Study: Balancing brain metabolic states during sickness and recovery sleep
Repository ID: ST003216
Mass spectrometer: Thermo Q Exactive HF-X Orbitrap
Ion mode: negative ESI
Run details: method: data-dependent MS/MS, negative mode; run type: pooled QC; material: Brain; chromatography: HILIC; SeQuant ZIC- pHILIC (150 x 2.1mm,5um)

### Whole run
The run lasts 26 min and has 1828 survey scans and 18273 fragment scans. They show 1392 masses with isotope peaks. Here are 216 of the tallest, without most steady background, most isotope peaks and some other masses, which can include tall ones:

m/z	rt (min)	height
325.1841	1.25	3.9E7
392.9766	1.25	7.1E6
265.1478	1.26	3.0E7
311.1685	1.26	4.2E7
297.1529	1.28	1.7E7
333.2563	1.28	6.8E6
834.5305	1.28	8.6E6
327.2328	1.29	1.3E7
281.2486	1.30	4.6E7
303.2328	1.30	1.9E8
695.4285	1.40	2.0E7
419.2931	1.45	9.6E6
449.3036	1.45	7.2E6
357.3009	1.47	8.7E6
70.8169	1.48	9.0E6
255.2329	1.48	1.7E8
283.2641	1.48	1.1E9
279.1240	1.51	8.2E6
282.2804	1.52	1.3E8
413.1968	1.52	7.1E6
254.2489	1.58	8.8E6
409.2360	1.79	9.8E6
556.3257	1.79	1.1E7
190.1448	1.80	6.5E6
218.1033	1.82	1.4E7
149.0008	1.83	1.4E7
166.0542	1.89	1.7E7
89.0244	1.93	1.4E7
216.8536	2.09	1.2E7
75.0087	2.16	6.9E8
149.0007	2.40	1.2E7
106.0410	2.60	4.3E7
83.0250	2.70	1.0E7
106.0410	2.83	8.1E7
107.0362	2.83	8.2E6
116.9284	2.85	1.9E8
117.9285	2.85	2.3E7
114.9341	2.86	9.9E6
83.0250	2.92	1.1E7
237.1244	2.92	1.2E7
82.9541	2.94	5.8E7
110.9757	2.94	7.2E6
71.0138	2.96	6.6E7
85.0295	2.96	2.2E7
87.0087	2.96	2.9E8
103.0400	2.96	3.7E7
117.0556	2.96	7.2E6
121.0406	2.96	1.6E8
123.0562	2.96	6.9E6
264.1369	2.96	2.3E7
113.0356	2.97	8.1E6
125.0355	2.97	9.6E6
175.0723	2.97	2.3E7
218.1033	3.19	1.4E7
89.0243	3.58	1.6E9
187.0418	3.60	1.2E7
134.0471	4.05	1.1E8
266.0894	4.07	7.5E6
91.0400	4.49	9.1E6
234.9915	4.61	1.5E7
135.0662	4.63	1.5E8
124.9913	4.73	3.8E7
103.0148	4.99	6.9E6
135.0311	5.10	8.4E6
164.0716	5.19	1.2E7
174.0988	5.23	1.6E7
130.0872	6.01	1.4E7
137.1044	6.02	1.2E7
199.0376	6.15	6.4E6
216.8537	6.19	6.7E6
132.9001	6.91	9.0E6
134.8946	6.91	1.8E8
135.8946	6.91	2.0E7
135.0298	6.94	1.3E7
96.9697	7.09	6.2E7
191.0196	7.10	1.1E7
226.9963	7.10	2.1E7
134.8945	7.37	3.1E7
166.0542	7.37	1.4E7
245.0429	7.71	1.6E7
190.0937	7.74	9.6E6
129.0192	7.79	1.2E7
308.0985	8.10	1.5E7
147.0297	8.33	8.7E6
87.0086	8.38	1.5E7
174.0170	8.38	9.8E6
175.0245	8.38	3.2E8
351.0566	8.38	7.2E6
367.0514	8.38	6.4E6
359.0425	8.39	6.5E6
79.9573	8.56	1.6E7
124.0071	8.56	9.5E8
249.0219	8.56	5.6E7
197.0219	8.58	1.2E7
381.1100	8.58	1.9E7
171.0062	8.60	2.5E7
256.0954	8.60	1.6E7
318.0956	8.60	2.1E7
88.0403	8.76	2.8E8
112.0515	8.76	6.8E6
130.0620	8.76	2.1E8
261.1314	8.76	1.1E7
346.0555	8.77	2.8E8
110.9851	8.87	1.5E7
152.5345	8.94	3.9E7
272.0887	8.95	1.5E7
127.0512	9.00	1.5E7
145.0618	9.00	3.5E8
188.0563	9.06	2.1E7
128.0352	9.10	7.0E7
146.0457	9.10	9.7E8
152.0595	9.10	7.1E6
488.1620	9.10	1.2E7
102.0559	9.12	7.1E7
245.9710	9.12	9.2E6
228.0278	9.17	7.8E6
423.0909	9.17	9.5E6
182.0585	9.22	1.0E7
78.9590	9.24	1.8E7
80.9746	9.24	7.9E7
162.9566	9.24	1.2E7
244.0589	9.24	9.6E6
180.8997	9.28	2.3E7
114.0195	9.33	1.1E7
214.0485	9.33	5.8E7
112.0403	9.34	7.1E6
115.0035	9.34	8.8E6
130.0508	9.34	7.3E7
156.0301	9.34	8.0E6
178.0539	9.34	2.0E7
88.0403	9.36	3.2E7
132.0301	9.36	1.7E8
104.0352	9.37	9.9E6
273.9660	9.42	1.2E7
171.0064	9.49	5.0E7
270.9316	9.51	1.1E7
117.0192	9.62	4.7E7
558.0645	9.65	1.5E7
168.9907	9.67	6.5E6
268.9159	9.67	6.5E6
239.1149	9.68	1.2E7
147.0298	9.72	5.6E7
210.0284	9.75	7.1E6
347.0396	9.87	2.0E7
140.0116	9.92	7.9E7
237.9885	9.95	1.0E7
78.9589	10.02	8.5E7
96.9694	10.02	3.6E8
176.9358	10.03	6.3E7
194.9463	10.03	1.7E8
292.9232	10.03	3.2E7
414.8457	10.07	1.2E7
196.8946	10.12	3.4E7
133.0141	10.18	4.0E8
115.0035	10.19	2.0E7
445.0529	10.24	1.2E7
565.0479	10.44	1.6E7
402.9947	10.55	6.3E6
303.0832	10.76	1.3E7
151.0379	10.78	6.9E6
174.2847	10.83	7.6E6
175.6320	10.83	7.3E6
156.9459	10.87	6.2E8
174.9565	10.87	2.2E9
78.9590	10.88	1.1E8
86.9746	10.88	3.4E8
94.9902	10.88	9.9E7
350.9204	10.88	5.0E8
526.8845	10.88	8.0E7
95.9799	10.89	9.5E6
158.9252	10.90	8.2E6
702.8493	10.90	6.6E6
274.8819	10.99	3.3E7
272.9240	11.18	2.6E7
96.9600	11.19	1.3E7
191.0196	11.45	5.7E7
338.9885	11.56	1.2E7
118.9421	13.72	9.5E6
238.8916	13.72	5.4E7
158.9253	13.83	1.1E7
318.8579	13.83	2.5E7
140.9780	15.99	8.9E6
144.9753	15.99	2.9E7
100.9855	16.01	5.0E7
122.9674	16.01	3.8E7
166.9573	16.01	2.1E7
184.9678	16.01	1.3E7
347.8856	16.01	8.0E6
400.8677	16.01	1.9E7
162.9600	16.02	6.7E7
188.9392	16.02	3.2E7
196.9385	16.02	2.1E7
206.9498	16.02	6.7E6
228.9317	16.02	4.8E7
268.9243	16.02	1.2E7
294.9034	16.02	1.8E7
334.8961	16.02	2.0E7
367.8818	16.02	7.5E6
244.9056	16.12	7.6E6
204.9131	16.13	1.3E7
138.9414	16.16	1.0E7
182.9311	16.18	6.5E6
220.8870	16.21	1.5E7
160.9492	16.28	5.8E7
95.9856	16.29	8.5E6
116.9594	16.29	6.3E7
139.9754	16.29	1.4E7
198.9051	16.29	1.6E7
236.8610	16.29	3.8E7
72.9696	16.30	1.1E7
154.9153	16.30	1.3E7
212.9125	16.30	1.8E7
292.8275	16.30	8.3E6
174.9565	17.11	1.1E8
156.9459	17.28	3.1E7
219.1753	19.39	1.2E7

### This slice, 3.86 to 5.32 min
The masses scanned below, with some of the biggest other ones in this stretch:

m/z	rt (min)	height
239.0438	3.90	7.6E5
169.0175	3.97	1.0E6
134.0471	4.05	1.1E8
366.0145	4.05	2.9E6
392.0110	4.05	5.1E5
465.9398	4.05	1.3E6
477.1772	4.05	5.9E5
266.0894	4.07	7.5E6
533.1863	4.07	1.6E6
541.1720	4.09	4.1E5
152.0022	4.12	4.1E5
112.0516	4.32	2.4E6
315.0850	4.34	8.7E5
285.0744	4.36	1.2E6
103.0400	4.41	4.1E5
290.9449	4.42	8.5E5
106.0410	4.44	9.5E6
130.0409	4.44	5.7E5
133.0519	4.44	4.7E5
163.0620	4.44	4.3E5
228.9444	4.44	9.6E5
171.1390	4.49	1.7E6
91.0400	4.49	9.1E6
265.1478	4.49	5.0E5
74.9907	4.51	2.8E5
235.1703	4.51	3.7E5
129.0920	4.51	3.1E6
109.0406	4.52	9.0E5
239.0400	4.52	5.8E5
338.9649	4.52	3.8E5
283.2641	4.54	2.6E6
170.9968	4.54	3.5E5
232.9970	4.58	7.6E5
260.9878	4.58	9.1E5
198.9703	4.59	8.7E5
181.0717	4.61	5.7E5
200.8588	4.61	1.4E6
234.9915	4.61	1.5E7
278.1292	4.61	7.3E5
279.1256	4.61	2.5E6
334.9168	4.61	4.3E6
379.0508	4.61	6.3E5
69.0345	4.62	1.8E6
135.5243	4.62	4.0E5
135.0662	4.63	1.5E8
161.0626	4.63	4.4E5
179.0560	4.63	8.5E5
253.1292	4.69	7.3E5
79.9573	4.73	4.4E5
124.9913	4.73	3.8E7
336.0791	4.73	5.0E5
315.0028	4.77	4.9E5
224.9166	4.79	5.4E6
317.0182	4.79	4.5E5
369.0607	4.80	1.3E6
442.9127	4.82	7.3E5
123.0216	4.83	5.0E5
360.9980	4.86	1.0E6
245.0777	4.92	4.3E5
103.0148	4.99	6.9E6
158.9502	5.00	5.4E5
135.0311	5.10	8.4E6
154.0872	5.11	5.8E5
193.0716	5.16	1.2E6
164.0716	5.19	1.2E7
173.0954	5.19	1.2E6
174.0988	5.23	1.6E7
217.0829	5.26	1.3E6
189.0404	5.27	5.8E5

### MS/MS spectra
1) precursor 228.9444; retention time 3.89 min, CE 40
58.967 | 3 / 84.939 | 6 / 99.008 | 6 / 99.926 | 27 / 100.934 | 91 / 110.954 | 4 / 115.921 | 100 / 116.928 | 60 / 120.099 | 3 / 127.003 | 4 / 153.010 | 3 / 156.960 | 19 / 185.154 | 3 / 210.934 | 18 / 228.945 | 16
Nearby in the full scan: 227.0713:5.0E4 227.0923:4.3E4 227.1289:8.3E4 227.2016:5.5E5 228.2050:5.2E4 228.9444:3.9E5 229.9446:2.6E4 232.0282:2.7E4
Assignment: Reads as inorganic or metal-containing ion. Confidence 0.80.

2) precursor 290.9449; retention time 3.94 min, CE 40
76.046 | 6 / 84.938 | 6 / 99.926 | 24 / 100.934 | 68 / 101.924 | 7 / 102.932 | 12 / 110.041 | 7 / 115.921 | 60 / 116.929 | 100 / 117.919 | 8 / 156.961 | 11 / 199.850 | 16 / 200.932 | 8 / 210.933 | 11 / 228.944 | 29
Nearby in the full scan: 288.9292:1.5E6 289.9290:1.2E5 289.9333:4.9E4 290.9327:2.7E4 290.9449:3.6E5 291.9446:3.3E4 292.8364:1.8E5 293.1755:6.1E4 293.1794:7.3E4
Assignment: Reads as inorganic or metal-containing ion. Confidence 0.80.

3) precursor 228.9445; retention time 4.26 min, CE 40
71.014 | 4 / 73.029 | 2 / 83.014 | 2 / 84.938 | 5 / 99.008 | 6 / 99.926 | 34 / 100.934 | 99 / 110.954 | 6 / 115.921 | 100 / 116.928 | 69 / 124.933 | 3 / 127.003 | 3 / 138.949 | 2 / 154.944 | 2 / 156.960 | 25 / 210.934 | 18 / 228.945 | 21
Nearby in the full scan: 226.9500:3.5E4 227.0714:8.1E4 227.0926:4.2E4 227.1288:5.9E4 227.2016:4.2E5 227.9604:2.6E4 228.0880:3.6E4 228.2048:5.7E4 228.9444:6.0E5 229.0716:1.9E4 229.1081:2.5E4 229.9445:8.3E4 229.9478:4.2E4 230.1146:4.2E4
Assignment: Reads as inorganic or metal-containing ion. Confidence 0.80.

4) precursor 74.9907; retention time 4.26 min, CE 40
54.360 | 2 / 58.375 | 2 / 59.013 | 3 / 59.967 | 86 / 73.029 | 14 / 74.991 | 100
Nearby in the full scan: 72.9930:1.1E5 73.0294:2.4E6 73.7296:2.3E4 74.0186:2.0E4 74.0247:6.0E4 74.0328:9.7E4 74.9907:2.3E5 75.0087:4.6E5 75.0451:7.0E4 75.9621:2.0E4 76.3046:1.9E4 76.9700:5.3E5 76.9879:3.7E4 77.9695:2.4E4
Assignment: C2H3OS-; most likely C2H4OS as [M-H]-. No structure assigned. Confidence 0.88. The spectrum may be mixed.
Chance of each structure for C2H4OS [M-H]-:
  Thioacetic acid, CC(=O)S (43%)
  not listed (57%)

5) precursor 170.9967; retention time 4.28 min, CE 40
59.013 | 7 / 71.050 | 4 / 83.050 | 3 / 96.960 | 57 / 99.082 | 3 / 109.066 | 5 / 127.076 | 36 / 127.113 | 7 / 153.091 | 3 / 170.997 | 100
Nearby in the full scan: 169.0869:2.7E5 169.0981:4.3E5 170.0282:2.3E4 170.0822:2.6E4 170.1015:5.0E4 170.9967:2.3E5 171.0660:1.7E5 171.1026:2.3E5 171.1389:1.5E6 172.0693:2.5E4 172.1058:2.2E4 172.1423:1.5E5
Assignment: Ion formula C3H7O6S-; adduct and structure open. Confidence 0.91. Class: Organic sulfuric acids and derivatives.
Assigned peaks:
  m/z 59.013 C2H3O2- (loss of CH4O4S)
  m/z 96.960 HO4S- (loss of C3H6O2)
  m/z 170.997 C3H7O6S- (precursor)

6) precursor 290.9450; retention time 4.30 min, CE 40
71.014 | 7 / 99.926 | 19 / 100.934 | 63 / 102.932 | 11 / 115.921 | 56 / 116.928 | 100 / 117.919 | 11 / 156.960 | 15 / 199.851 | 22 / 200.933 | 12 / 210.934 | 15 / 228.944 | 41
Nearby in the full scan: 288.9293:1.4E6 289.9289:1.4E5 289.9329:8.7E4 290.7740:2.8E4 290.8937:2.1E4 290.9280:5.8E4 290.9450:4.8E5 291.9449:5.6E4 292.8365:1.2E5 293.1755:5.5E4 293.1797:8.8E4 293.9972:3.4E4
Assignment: Reads as inorganic or metal-containing ion. Confidence 0.80.

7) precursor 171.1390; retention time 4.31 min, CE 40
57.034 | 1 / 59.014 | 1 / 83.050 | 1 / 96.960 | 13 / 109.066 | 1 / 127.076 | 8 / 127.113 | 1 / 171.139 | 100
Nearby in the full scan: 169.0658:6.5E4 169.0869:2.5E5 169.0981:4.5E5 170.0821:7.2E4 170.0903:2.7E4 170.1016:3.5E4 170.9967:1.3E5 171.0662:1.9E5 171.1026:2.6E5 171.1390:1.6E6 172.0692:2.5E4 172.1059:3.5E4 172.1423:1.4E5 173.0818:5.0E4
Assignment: C10H19O2-; most likely C10H20O2 as [M-H]-. No structure assigned.

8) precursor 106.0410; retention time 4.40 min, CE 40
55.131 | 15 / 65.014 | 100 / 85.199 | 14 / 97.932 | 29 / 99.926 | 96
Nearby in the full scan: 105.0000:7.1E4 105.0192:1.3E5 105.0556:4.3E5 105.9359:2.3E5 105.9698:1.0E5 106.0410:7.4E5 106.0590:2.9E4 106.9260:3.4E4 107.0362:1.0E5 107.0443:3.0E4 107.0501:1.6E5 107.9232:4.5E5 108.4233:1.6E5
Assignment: C5H4N3-; most likely C5H5N3 as [M-H]-. No structure assigned. Some main peaks are unassigned, so the spectrum may be mixed.

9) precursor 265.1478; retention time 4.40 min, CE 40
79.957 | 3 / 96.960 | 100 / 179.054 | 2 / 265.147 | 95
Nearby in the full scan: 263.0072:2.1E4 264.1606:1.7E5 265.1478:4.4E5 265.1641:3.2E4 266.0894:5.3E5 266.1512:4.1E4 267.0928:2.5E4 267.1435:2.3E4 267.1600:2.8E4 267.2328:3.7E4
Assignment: C12H25O4S-; most likely C12H26O4S as [M-H]-. No structure assigned. Confidence 0.95. Class: Organic sulfuric acids and derivatives.
Assigned peaks:
  m/z 96.960 HO4S- (loss of C12H24)
  m/z 265.147 C12H25O4S- (precursor)

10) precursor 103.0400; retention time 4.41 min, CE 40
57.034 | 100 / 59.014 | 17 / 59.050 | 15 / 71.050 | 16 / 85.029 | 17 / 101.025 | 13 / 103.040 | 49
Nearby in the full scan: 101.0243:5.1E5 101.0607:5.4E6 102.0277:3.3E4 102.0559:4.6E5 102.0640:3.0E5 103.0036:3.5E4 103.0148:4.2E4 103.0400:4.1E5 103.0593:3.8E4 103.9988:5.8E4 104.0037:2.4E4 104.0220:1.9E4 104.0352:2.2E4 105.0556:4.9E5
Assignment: Ion formula C4H7O3-; adduct and structure open. Confidence 1.00.
Assigned peaks:
  m/z 57.034 C3H5O- (loss of CH2O2)
  m/z 59.014 C2H3O2- (loss of C2H4O)
  m/z 59.050 C3H7O- (loss of CO2)
  m/z 85.029 C4H5O2- (loss of H2O)
  m/z 103.040 C4H7O3- (precursor)

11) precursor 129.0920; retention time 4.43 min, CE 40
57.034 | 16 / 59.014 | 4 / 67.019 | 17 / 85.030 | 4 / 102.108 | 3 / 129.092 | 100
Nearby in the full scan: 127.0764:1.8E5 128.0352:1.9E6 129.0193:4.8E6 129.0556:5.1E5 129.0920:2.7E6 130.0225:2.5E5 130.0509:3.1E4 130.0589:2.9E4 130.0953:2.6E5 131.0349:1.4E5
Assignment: C7H13O2-; most likely C7H14O2 as [M-H]-. No structure assigned. Confidence 0.97.
Assigned peaks:
  m/z 57.034 C3H5O- (loss of C4H8O)
  m/z 59.014 C2H3O2- (loss of C5H10)
  m/z 67.019 C4H3O-
  m/z 85.030 C4H5O2- (loss of C3H8)
  m/z 129.092 C7H13O2- (precursor)

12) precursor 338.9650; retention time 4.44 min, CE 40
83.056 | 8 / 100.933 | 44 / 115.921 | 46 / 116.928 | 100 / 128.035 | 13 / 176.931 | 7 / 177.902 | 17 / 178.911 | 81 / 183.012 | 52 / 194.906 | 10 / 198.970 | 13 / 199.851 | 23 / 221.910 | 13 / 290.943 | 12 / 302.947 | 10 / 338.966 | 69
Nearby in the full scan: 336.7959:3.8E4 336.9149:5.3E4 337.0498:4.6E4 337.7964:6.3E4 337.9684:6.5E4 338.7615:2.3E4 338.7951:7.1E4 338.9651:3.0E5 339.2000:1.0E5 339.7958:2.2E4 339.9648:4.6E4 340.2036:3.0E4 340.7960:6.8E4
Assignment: Reads as inorganic or metal-containing ion. Confidence 0.80.

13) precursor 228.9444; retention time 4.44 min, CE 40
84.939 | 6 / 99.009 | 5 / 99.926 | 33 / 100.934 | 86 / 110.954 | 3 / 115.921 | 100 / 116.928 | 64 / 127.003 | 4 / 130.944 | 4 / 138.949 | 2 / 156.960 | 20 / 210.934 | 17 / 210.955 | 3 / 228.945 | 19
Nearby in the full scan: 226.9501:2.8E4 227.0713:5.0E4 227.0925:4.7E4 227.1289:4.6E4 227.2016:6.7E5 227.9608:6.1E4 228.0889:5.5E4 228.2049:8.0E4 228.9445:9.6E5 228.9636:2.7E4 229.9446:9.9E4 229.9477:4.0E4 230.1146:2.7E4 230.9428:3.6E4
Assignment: Reads as inorganic or metal-containing ion. Confidence 0.80.

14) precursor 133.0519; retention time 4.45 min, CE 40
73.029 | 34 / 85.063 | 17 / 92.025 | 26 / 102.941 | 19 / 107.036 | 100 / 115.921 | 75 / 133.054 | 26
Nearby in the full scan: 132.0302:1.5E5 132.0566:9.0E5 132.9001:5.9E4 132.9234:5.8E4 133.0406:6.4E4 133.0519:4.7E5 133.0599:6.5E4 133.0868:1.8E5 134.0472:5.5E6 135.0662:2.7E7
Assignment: Formula: undetermined. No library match. The spectrum may be mixed.

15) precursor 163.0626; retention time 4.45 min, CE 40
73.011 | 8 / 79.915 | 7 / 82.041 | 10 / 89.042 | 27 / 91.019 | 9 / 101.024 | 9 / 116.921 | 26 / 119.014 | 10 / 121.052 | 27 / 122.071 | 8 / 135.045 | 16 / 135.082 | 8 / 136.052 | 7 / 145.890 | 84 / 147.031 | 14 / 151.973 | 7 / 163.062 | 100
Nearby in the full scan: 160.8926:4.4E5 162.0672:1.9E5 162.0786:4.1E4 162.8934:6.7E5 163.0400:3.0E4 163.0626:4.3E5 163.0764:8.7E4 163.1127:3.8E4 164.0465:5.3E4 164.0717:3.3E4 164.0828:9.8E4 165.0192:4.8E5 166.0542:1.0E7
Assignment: Tentative composition C7H7N4O-. This spectrum alone may not be enough to confirm it. The spectrum may be mixed.

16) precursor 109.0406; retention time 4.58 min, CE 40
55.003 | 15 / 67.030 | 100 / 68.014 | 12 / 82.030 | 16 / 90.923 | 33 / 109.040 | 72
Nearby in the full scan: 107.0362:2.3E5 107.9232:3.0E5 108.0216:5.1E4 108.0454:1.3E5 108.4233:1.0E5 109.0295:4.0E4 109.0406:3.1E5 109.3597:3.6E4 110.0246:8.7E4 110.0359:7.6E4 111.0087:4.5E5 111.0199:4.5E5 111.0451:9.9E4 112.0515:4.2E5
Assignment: C5H5N2O-; most likely C5H6N2O as [M-H]-. No structure assigned. Confidence 0.98.
Assigned peaks:
  m/z 67.030 C3H3N2- (loss of C2H2O)
  m/z 68.014 C3H2NO- (loss of C2H3N)
  m/z 82.030 C4H4NO- (loss of HCN)
  m/z 109.040 C5H5N2O- (precursor)

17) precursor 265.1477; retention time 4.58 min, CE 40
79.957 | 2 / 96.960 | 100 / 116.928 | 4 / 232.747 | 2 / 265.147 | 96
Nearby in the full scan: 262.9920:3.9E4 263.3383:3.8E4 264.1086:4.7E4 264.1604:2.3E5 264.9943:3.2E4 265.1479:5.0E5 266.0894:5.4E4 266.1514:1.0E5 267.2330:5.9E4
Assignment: Likely Dodecyl sulfate, CCCCCCCCCCCCOS(=O)(=O)O or a close isomer (C12H26O4S, [M-H]-). Confidence 0.84. Class: Organic sulfuric acids and derivatives.
Chance of each structure for C12H26O4S [M-H]-:
  Dodecyl sulfate, CCCCCCCCCCCCOS(=O)(=O)O (45%)
  not listed (55%)
Assigned peaks:
  m/z 96.960 HO4S- (loss of C12H24)
  m/z 265.147 C12H25O4S- (precursor)

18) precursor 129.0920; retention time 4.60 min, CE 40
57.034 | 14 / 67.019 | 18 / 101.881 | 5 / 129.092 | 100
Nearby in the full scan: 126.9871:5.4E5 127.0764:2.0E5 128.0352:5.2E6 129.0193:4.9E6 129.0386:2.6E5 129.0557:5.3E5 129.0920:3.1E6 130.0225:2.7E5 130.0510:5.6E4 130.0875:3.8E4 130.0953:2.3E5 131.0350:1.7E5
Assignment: C7H13O2-; most likely C7H14O2 as [M-H]-. No structure assigned. Confidence 0.79. The spectrum may be mixed.
Assigned peaks:
  m/z 57.034 C3H5O- (loss of C4H8O)
  m/z 67.019 C4H3O-
  m/z 129.092 C7H13O2- (precursor)

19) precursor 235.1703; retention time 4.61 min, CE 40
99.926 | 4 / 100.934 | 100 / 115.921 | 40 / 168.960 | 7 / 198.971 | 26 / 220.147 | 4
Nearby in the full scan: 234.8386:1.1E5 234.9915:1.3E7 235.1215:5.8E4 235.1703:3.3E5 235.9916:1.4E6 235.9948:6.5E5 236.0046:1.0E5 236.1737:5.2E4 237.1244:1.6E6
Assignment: C15H23O2-; most likely C15H24O2 as [M-H]-. No structure assigned. Some main peaks are unassigned, so the spectrum may be mixed. The spectrum may be mixed.

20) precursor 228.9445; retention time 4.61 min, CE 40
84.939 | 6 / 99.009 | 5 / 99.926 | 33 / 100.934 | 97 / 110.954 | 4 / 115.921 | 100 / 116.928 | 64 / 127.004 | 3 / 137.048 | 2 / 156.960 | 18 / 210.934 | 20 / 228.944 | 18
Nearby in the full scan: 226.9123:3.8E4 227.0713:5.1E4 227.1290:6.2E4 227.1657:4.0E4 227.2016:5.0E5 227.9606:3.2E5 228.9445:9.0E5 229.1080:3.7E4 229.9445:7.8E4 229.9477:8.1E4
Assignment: Reads as inorganic or metal-containing ion. Confidence 0.80.

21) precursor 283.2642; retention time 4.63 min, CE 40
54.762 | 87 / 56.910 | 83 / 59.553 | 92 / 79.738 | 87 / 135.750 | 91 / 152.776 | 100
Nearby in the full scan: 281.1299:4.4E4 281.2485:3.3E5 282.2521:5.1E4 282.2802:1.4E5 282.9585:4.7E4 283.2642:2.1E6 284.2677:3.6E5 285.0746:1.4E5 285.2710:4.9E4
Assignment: Ion formula C18H35O2-; adduct and structure open. A better scan would help confirm this. Some main peaks are unassigned, so the spectrum may be mixed.

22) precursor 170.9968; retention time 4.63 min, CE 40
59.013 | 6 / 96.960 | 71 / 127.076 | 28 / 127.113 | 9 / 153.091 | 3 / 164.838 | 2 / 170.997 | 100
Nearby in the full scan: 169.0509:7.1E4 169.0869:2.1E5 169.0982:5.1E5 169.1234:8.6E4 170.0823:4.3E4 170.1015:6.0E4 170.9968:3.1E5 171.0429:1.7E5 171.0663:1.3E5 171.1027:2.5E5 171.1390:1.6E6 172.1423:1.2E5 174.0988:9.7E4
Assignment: Ion formula C3H7O6S-; adduct and structure open. Confidence 0.91. Class: Organic sulfuric acids and derivatives.
Assigned peaks:
  m/z 59.013 C2H3O2- (loss of CH4O4S)
  m/z 96.960 HO4S- (loss of C3H6O2)
  m/z 170.997 C3H7O6S- (precursor)

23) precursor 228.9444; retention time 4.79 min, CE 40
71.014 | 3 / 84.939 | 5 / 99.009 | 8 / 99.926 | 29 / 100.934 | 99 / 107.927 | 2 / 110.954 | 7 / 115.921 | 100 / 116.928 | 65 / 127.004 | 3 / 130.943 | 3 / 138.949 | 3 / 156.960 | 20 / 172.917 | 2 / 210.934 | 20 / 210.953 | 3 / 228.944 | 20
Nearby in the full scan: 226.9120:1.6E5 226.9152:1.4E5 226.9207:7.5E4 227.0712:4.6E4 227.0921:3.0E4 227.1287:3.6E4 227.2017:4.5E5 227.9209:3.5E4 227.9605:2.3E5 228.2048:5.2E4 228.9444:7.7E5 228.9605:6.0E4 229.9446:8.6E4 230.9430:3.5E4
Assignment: Reads as inorganic or metal-containing ion. Confidence 0.80.

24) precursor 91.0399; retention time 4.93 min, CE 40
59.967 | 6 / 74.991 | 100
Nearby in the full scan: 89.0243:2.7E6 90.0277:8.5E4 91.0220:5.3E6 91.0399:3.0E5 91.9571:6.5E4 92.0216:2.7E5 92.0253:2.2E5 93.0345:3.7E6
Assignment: C3H7O3-; most likely C3H8O3 as [M-H]-. No structure assigned. Some main peaks are unassigned, so the spectrum may be mixed. The spectrum may be mixed.

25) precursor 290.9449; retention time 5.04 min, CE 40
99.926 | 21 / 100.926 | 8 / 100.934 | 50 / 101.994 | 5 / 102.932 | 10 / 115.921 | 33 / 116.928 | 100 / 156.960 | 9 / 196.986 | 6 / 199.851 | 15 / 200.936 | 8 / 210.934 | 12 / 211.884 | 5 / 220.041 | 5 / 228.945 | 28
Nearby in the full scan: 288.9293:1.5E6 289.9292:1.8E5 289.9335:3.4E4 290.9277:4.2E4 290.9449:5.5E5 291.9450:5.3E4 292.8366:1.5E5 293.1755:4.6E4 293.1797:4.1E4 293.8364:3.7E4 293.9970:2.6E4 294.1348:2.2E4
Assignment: Reads as inorganic or metal-containing ion. Confidence 0.80.

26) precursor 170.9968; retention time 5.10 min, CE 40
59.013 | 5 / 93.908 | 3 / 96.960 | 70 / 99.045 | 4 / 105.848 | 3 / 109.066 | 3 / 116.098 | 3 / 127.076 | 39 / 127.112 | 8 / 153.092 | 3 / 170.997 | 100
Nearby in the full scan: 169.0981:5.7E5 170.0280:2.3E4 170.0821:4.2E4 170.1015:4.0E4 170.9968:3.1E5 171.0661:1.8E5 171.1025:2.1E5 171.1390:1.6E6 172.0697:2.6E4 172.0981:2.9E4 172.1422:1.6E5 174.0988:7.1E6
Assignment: Ion formula C3H7O6S-; adduct and structure open. Confidence 0.91. Class: Organic sulfuric acids and derivatives.
Assigned peaks:
  m/z 59.013 C2H3O2- (loss of CH4O4S)
  m/z 96.960 HO4S- (loss of C3H6O2)
  m/z 170.997 C3H7O6S- (precursor)

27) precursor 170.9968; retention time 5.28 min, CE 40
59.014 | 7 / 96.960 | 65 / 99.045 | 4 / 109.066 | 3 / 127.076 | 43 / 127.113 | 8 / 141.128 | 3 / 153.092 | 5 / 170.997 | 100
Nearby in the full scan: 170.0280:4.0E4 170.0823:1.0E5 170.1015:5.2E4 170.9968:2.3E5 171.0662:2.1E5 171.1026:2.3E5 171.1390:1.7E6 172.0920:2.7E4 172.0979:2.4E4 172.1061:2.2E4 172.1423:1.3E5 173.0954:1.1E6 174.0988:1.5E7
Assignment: Ion formula C3H7O6S-; adduct and structure open. Confidence 0.91.
Assigned peaks:
  m/z 59.014 C2H3O2- (loss of CH4O4S)
  m/z 96.960 HO4S- (loss of C3H6O2)
  m/z 170.997 C3H7O6S- (precursor)

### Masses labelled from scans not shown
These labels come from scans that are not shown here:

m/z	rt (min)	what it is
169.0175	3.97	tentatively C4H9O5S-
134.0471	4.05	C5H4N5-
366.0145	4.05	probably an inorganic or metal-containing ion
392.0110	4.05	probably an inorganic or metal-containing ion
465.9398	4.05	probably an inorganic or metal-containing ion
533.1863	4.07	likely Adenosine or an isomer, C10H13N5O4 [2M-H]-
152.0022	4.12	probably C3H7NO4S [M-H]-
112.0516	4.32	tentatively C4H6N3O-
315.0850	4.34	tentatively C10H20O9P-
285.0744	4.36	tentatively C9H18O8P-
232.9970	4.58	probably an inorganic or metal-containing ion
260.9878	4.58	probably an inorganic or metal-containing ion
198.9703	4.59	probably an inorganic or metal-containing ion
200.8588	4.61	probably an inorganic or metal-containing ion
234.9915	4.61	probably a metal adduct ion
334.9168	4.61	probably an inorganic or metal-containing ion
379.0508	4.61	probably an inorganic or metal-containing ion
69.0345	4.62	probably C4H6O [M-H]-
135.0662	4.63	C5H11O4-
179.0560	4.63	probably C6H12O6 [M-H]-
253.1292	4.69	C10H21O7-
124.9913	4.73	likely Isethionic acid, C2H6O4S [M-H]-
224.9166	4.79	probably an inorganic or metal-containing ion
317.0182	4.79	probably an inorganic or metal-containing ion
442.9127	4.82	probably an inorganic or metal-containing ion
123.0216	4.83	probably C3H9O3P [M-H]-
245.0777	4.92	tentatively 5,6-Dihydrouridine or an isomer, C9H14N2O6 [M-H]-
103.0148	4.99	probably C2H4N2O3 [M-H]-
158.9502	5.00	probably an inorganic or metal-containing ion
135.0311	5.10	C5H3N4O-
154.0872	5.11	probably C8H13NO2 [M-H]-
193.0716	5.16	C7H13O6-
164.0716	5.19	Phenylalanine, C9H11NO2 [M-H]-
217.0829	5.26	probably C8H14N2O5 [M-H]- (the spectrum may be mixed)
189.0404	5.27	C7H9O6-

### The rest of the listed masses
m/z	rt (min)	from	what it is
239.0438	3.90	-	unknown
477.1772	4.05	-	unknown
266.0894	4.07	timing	probably [M-H]- of the molecule that gives 533.1863 (likely Adenosine or an isomer)
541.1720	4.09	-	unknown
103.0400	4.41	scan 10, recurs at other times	C4H7O3- (perhaps background, or a peak's tail)
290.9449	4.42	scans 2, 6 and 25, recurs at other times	probably an inorganic or metal-containing ion (perhaps background, or a peak's tail)
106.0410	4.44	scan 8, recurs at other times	probably C5H5N3 [M-H]- (the spectrum may be mixed) (perhaps background, or a peak's tail)
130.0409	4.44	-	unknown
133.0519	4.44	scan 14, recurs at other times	unknown (perhaps background, or a peak's tail)
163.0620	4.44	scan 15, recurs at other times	tentatively C7H7N4O- (the spectrum may be mixed) (perhaps background, or a peak's tail)
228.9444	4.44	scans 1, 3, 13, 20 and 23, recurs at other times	probably an inorganic or metal-containing ion (perhaps background, or a peak's tail)
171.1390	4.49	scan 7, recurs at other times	probably C10H20O2 [M-H]- (perhaps background, or a peak's tail)
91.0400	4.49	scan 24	probably C3H8O3 [M-H]- (the spectrum may be mixed)
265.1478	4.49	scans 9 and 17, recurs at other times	likely Dodecyl sulfate or an isomer, C12H26O4S [M-H]-, usually a lab contaminant (perhaps background, or a peak's tail)
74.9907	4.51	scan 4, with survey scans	probably an isotope peak of 72.9930, and not the ion that its scan alone suggests
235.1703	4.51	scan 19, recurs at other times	probably C15H24O2 [M-H]- (the spectrum may be mixed) (perhaps background, or a peak's tail)
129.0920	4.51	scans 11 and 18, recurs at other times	probably C7H14O2 [M-H]- (perhaps background, or a peak's tail)
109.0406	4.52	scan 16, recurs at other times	probably C5H6N2O [M-H]- (perhaps background, or a peak's tail)
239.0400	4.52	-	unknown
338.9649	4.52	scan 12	probably an inorganic or metal-containing ion
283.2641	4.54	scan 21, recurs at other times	probably C18H35O2- (the spectrum may be mixed) (perhaps background, or a peak's tail)
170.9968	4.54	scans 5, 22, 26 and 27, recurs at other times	C3H7O6S- (perhaps background, or a peak's tail)
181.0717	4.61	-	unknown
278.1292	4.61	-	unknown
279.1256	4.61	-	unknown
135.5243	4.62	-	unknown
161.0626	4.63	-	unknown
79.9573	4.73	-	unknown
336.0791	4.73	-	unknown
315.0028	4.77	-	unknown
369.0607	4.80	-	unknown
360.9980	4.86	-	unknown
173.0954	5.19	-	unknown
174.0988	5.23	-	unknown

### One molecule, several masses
- At 4.07 min, 2 masses probably come from one molecule, likely Adenosine or an isomer (C10H13N5O4): 533.1863 [2M-H]- and 266.0894 [M-H]-.